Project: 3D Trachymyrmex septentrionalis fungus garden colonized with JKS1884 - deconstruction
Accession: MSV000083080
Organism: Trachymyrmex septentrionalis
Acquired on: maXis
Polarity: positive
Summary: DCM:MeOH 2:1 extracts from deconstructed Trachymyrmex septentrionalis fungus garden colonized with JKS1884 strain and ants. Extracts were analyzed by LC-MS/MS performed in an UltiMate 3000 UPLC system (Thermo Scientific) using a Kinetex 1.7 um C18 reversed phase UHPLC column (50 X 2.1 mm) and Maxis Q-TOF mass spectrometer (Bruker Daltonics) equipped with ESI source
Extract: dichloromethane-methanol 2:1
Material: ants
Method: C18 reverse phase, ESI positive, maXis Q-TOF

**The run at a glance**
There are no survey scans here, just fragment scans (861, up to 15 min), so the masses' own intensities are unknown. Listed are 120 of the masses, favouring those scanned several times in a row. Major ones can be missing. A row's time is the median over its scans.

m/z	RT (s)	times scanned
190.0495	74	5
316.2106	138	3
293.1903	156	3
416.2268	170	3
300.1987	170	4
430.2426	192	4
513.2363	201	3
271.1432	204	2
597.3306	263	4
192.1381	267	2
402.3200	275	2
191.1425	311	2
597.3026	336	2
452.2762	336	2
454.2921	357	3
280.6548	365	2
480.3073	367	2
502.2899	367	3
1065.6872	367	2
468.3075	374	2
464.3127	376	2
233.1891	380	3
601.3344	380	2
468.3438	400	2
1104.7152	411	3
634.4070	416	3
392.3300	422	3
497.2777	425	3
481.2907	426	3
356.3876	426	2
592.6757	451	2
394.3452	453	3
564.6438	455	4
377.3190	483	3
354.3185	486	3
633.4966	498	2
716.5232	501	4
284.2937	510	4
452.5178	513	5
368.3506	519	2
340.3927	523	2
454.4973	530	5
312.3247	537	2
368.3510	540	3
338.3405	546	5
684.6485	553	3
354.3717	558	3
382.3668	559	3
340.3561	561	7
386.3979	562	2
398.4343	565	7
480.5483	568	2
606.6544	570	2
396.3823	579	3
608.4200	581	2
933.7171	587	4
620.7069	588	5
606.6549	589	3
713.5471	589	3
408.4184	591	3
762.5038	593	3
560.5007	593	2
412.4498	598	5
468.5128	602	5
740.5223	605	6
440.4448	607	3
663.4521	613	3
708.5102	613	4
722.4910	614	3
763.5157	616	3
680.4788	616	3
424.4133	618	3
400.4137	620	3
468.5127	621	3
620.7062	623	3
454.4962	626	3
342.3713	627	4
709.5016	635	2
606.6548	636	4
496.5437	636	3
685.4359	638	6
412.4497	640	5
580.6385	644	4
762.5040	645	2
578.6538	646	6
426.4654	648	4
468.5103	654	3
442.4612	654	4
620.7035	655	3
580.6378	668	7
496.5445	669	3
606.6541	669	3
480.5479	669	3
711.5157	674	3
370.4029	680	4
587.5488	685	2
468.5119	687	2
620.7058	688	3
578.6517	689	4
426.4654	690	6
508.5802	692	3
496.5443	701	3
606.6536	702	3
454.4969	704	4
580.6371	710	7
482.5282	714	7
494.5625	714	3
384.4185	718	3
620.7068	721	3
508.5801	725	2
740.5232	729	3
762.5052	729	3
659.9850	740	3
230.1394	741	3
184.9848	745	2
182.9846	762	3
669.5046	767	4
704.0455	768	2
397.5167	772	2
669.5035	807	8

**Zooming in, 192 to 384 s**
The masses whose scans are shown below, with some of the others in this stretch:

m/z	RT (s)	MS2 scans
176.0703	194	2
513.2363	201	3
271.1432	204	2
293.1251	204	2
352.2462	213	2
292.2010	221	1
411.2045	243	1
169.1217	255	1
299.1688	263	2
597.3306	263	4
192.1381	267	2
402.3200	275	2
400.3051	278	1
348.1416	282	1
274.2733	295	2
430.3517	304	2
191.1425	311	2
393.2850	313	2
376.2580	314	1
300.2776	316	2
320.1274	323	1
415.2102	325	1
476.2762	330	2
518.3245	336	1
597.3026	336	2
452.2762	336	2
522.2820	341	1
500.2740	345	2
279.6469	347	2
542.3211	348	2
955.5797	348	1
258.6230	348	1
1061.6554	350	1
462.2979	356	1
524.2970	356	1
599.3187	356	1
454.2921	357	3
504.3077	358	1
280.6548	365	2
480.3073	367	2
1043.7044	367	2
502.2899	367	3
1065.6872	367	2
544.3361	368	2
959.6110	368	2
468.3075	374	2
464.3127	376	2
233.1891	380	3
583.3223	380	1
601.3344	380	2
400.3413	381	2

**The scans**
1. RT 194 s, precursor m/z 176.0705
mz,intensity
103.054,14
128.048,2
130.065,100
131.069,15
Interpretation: Likely Indole-3-acetic acid, O=C(O)Cc1c[nH]c2ccccc12 (C10H9NO2, [M+H]+). Estimated probability 0.71.
Ranked candidates for C10H9NO2 [M+H]+:
Indole-3-acetic acid, O=C(O)Cc1c[nH]c2ccccc12, p=71%
none of these, p=29%
Assigned peaks:
103.054: C8H7+ loss of C2H3NO2
130.065: C9H8N+ indolylmethyl (quinolinium)

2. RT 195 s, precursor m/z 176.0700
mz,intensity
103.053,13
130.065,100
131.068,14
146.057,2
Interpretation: Likely Indole-3-acetic acid, O=C(O)Cc1c[nH]c2ccccc12 (C10H9NO2, [M+H]+). Estimated probability 0.71. Class: Indoles and derivatives.
Ranked candidates for C10H9NO2 [M+H]+:
Indole-3-acetic acid, O=C(O)Cc1c[nH]c2ccccc12, p=71%
none of these, p=29%
Assigned peaks:
103.053: C8H7+ loss of C2H3NO2
130.065: C9H8N+ indolylmethyl (quinolinium)

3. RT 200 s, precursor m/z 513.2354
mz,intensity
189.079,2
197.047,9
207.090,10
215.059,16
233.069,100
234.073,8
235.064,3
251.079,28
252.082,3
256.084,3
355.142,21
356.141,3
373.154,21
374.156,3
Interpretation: Ranked ion formulas (unconfirmed): C29H34N2NaO5+ 0.09.

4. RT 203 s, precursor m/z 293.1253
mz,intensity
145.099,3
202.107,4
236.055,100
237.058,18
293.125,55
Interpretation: Likely Quinolactacin A, CCC(C)C1N=C(O)c2c1n(C)c1ccccc1c2=O (C16H18N2O2, [M+Na]+). Estimated probability 0.74.
Ranked candidates for C16H18N2O2 [M+Na]+:
Quinolactacin A, CCC(C)C1N=C(O)c2c1n(C)c1ccccc1c2=O, p=74%
Quinolactacin E, CC(C)CC1NC(=O)c2c1n(C)c1ccccc1c2=O, p=4%
none of these, p=22%
Assigned peaks:
236.055: C12H9N2NaO2+•
293.125: C16H18N2NaO2+ precursor

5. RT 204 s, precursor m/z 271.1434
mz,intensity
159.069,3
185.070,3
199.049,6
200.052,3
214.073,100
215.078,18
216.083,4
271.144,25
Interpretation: Comes out with scan 4, and the two masses fit one molecule, C16H18N2O2, as [M+Na]+ there and [M+H]+ here. The ion is then C16H19N2O2+.

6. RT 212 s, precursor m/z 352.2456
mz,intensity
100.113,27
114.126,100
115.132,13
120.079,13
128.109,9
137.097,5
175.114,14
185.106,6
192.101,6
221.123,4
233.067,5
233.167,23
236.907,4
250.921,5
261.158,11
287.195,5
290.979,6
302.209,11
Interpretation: Fragments with one fitting formula: 137.097 C9H13O+, 100.113 C6H14N+.

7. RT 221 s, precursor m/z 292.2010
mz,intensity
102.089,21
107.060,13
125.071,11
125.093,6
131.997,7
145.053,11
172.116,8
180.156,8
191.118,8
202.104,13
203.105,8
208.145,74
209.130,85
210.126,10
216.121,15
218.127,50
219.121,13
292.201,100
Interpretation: Fragments with one fitting formula: 107.060 C6H7N2+.

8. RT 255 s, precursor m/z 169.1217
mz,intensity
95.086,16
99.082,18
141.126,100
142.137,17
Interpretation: Ion C10H17O2+, likely [M+H]+ of C10H16O2; structure open.

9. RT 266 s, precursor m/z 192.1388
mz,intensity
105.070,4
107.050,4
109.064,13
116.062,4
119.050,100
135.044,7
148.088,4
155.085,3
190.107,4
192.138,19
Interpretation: Ion formula C12H18NO+; adduct and structure open. Estimated probability 0.98. Class: Benzene and substituted derivatives. A better scan would help confirm this.
Assigned peaks:
105.070: C8H9+ loss of C4H9NO
109.064: C7H9O+ loss of C5H9N
119.050: C8H7O+ loss of C4H11N
192.138: C12H18NO+ precursor

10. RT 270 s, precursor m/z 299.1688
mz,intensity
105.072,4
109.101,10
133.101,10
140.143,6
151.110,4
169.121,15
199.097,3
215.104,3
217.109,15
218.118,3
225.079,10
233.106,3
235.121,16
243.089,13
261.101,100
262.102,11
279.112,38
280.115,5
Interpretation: Fragments with one fitting formula: 133.101 C10H13+, 109.101 C8H13+.

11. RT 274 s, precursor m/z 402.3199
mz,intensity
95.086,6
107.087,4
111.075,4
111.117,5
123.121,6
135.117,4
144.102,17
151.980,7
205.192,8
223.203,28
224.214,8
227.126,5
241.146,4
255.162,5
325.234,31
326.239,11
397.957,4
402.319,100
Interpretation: Fragments with one fitting formula: 135.117 C10H15+, 111.117 C8H15+, 95.086 C7H11+.

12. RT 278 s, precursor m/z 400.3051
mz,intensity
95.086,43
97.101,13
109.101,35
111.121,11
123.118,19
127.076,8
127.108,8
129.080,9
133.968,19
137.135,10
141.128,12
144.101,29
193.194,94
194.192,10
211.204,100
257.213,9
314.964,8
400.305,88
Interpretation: Best ion formula, uncertain: C22H42NO5+.

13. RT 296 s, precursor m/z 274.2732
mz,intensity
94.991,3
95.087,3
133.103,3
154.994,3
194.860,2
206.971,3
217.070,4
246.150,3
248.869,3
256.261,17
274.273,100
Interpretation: Best ion formula, uncertain: C16H36NO2+.

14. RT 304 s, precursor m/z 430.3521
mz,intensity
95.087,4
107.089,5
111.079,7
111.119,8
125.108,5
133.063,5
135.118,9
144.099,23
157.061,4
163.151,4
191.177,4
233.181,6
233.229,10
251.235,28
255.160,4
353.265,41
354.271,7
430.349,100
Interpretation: Fragments with one fitting formula: 157.061 C6H9N2O3+, 135.118 C10H15+, 125.108 C7H13N2+.

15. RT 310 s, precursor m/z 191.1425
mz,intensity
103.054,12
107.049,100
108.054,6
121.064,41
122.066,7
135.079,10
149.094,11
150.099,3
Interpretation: Best ion formula, uncertain: C13H19O+. Another ion of the same compound would help confirm this. Estimated probability 0.71.
Assigned peaks:
103.054: C8H7+ loss of C5H12O
107.049: C7H7O+ loss of C6H12
121.064: C8H9O+ loss of C5H10

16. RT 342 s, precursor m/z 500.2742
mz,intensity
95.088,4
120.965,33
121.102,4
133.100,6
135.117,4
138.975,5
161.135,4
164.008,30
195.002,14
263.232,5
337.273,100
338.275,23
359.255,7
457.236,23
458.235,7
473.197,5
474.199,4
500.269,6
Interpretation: Probably LPE 18:2, C23H44NO7P, as [M+Na]+. Estimated probability 0.89.
Assigned peaks:
121.102: C9H13+
135.117: C10H15+
164.008: C2H8NNaO4P+
195.002: C3H9NaO6P+
359.255: C21H36NaO3+
457.236: C21H39NaO7P+ loss of C2H5N

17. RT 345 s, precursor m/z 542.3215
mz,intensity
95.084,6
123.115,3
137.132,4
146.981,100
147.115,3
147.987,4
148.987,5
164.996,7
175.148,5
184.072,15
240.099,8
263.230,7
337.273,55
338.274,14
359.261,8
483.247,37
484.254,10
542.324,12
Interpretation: Ion C26H50NNaO7P+, likely [M+Na]+ of C26H50NO7P; structure open. Estimated probability 0.96.
Assigned peaks:
146.981: C2H5NaO4P+
175.148: C13H19+
483.247: C23H41NaO7P+ loss of C3H9N
542.324: C26H50NNaO7P+ precursor

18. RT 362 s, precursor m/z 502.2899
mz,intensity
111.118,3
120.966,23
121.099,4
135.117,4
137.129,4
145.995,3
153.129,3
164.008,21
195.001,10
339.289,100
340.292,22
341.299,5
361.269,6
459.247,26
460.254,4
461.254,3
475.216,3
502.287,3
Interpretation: Ion C23H46NNaO7P+, likely [M+Na]+ of C23H46NO7P; structure open. Estimated probability 0.94. Class: Glycerophospholipids.
Assigned peaks:
135.117: C10H15+
164.008: C2H8NNaO4P+
459.247: C21H41NaO7P+ loss of C2H5N
502.287: C23H46NNaO7P+ precursor

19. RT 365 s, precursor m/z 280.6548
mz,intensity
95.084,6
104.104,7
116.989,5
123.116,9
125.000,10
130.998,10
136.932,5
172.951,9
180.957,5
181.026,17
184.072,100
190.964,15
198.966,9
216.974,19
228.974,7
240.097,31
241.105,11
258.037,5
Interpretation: Reads as inorganic or metal-containing ion. A better scan would help confirm this. Estimated probability 0.78.

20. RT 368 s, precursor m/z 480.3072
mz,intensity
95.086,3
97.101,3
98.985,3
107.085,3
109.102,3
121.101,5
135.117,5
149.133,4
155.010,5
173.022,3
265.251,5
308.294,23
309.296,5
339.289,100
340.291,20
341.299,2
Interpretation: Appears at about the same time as scan 18, and the two masses fit one molecule, C23H46NO7P, as [M+Na]+ there and [M+H]+ here. [M+H]+ of LPE 18:1, C23H46NO7P (rule-based lipid annotation).
Assigned peaks:
121.101: C9H13+
135.117: C10H15+
155.010: C3H8O5P+
308.294: C20H38NO+
339.289: C21H39O3+

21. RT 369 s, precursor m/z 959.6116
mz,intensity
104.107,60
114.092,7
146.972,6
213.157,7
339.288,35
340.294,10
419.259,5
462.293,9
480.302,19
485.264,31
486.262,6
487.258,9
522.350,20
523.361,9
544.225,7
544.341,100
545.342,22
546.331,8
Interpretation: Comes out with scan 20, and together they fit one molecule, C23H46NO7P, as [M+H]+ there and [2M+H]+ here. The ion is then C46H93N2O14P2+.
Assigned peaks:
104.107: C5H14NO+
114.092: C6H12NO+
339.288: C21H39O3+
486.262: C24H41NO7P+
544.341: C28H51NO7P+
546.331: C24H54NO8P2+

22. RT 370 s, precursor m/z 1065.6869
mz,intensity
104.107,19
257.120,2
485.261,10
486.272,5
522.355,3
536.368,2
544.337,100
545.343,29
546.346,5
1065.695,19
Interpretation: Ion formula C52H104N2NaO14P2+; adduct and structure open. Much of the strong signal is not assigned to this ion.

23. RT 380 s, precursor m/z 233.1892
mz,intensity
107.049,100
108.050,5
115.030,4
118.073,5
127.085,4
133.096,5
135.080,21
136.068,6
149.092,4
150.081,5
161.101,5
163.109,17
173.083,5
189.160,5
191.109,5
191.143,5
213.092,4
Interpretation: Best ion formula, uncertain: C16H25O+. A better scan would help confirm this. Estimated probability 0.84.
Assigned peaks:
107.049: C7H7O+
135.080: C9H11O+ loss of C7H14
191.143: C13H19O+ loss of C3H6

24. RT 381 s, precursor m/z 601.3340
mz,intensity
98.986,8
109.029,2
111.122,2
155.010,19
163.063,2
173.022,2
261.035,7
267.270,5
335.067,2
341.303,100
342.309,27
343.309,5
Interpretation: Best ion formula, uncertain: C27H54O12P+. This spectrum alone may not be enough to confirm it.

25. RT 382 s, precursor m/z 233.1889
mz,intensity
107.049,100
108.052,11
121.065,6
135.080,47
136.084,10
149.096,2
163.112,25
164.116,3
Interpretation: Best ion formula, uncertain: C16H25O+. A better scan would help confirm this. Estimated probability 0.81.
Assigned peaks:
107.049: C7H7O+
121.065: C8H9O+
135.080: C9H11O+ loss of C7H14
163.112: C11H15O+ loss of C5H10

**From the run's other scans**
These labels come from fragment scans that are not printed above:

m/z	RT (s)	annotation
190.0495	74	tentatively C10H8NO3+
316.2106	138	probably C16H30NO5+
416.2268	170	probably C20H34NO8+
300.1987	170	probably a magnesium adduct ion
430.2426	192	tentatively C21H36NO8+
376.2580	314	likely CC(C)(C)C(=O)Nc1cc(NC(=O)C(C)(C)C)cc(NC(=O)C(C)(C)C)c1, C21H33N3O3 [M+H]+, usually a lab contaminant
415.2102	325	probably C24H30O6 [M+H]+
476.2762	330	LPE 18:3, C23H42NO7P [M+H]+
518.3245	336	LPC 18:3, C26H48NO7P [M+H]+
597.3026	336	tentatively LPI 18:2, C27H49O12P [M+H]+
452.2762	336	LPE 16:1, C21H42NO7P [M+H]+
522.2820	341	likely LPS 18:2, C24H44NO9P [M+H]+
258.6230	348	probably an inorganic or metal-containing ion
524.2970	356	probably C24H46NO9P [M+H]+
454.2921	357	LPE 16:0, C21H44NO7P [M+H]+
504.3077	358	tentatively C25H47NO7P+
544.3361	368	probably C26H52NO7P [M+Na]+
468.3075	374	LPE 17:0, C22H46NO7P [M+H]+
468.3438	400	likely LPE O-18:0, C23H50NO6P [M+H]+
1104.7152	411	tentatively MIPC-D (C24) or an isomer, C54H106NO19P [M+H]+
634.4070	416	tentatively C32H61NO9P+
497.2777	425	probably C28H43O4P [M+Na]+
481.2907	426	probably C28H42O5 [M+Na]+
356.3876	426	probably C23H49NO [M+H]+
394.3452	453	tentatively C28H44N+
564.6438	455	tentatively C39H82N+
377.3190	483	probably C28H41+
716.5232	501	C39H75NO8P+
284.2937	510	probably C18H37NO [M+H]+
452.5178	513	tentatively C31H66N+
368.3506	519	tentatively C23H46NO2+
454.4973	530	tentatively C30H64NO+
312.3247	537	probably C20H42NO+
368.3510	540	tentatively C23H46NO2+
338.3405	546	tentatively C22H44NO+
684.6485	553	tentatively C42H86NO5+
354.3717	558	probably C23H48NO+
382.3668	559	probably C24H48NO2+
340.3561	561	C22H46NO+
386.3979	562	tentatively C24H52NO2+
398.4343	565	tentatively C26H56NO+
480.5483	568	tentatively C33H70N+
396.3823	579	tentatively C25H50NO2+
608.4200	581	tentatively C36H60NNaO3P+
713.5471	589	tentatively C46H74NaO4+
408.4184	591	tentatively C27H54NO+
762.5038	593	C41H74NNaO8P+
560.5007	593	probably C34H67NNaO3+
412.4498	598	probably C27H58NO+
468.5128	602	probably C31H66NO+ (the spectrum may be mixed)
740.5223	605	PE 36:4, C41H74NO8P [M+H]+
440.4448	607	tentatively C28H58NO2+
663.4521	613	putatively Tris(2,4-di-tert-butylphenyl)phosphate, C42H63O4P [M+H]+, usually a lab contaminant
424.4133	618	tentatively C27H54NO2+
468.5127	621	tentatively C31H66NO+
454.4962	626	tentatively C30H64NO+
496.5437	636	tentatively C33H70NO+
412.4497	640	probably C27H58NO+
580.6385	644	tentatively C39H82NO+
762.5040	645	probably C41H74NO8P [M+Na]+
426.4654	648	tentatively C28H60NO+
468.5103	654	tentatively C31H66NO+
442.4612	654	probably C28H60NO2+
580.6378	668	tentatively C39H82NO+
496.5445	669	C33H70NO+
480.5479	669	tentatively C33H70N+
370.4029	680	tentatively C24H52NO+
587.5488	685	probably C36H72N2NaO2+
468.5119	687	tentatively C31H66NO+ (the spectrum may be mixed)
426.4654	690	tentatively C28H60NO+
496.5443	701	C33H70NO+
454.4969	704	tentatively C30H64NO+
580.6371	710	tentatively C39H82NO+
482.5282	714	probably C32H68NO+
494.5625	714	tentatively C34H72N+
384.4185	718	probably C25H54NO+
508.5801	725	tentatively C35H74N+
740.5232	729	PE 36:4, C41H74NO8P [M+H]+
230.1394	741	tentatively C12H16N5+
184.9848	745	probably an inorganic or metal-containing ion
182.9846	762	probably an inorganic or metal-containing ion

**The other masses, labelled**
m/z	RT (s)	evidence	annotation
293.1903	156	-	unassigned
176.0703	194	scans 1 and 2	likely Indole-3-acetic acid, C10H9NO2 [M+H]+
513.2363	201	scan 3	unassigned
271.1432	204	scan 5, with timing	probably [M+H]+ of the molecule that gives 293.1251 (likely Quinolactacin A)
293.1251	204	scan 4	likely Quinolactacin A, C16H18N2O2 [M+Na]+
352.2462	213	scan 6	unassigned
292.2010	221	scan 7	unassigned
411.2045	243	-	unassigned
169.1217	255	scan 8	probably C10H16O2 [M+H]+
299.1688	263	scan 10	unassigned
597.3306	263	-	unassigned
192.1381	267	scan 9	probably C12H18NO+
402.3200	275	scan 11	unassigned
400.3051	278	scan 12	tentatively C22H42NO5+
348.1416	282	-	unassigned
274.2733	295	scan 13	tentatively C16H36NO2+
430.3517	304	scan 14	unassigned
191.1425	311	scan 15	tentatively C13H19O+
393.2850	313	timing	probably [M+NH4]+ of the molecule that gives 376.2580 (C21H33N3O3), usually a lab contaminant
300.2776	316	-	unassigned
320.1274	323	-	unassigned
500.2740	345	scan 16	likely LPE 18:2, C23H44NO7P [M+Na]+
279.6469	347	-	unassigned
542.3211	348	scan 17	probably C26H50NO7P [M+Na]+
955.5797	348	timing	probably [2M+H]+ of the molecule that gives 500.2740 (likely LPE 18:2)
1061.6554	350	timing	probably [2M+Na]+ of the molecule that gives 542.3211 (C26H50NO7P)
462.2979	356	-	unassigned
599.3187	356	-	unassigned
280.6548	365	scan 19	probably an inorganic or metal-containing ion
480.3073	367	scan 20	LPE 18:1, C23H46NO7P [M+H]+
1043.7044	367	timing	probably [2M+H]+ of the molecule that gives 544.3361 (C26H52NO7P)
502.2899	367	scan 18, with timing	probably [M+Na]+ of the molecule that gives 480.3073 (LPE 18:1)
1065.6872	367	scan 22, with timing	probably [2M+Na]+ of the molecule that gives 544.3361 (C26H52NO7P)
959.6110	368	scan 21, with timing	probably [2M+H]+ of the molecule that gives 480.3073 (LPE 18:1)
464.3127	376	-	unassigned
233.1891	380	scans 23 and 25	tentatively C16H25O+
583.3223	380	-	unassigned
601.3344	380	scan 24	tentatively C27H54O12P+
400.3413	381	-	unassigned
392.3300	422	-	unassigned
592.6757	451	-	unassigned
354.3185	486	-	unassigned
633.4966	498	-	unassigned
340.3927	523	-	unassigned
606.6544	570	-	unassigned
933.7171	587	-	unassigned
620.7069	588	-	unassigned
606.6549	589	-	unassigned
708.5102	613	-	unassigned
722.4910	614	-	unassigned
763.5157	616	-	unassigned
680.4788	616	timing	probably [M+NH4]+ of the molecule that gives 663.4521 (putatively Tris(2,4-di-tert-butylphenyl)phosphate), usually a lab contaminant
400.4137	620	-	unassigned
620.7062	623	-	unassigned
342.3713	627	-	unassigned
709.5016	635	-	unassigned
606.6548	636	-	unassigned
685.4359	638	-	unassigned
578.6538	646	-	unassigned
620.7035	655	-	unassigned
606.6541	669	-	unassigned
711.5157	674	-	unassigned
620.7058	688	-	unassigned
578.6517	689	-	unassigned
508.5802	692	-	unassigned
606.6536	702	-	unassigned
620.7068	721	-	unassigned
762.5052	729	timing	probably [M+Na]+ of the molecule that gives 740.5232 (PE 36:4)
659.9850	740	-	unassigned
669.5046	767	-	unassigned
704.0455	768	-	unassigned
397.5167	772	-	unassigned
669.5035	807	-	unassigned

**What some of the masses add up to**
- At 204 s, 2 masses probably come from one molecule, likely Quinolactacin A (C16H18N2O2): 293.1251 [M+Na]+ and 271.1432 [M+H]+.
- At 314 s, 2 masses probably come from one molecule, likely CC(C)(C)C(=O)Nc1cc(NC(=O)C(C)(C)C)cc(NC(=O)C(C)(C)C)c1 (C21H33N3O3), usually a lab contaminant: 376.2580 [M+H]+ and 393.2850 [M+NH4]+.
- At 345 s, 2 masses probably come from one molecule, likely LPE 18:2 (C23H44NO7P): 500.2740 [M+Na]+ and 955.5797 [2M+H]+.
- At 348 s, 2 masses probably come from one molecule, C26H50NO7P: 542.3211 [M+Na]+ and 1061.6554 [2M+Na]+.
- At 367 s, 3 masses probably come from one molecule, LPE 18:1 (C23H46NO7P): 480.3073 [M+H]+, 502.2899 [M+Na]+ and 959.6110 [2M+H]+.
- At 368 s, 3 masses probably come from one molecule, C26H52NO7P: 544.3361 [M+Na]+, 1043.7044 [2M+H]+ and 1065.6872 [2M+Na]+.
- At 613 s, 2 masses probably come from one molecule, putatively Tris(2,4-di-tert-butylphenyl)phosphate (C42H63O4P), usually a lab contaminant: 663.4521 [M+H]+ and 680.4788 [M+NH4]+.
- At 729 s, 2 masses probably come from one molecule, PE 36:4 (C41H74NO8P): 740.5232 [M+H]+ and 762.5052 [M+Na]+.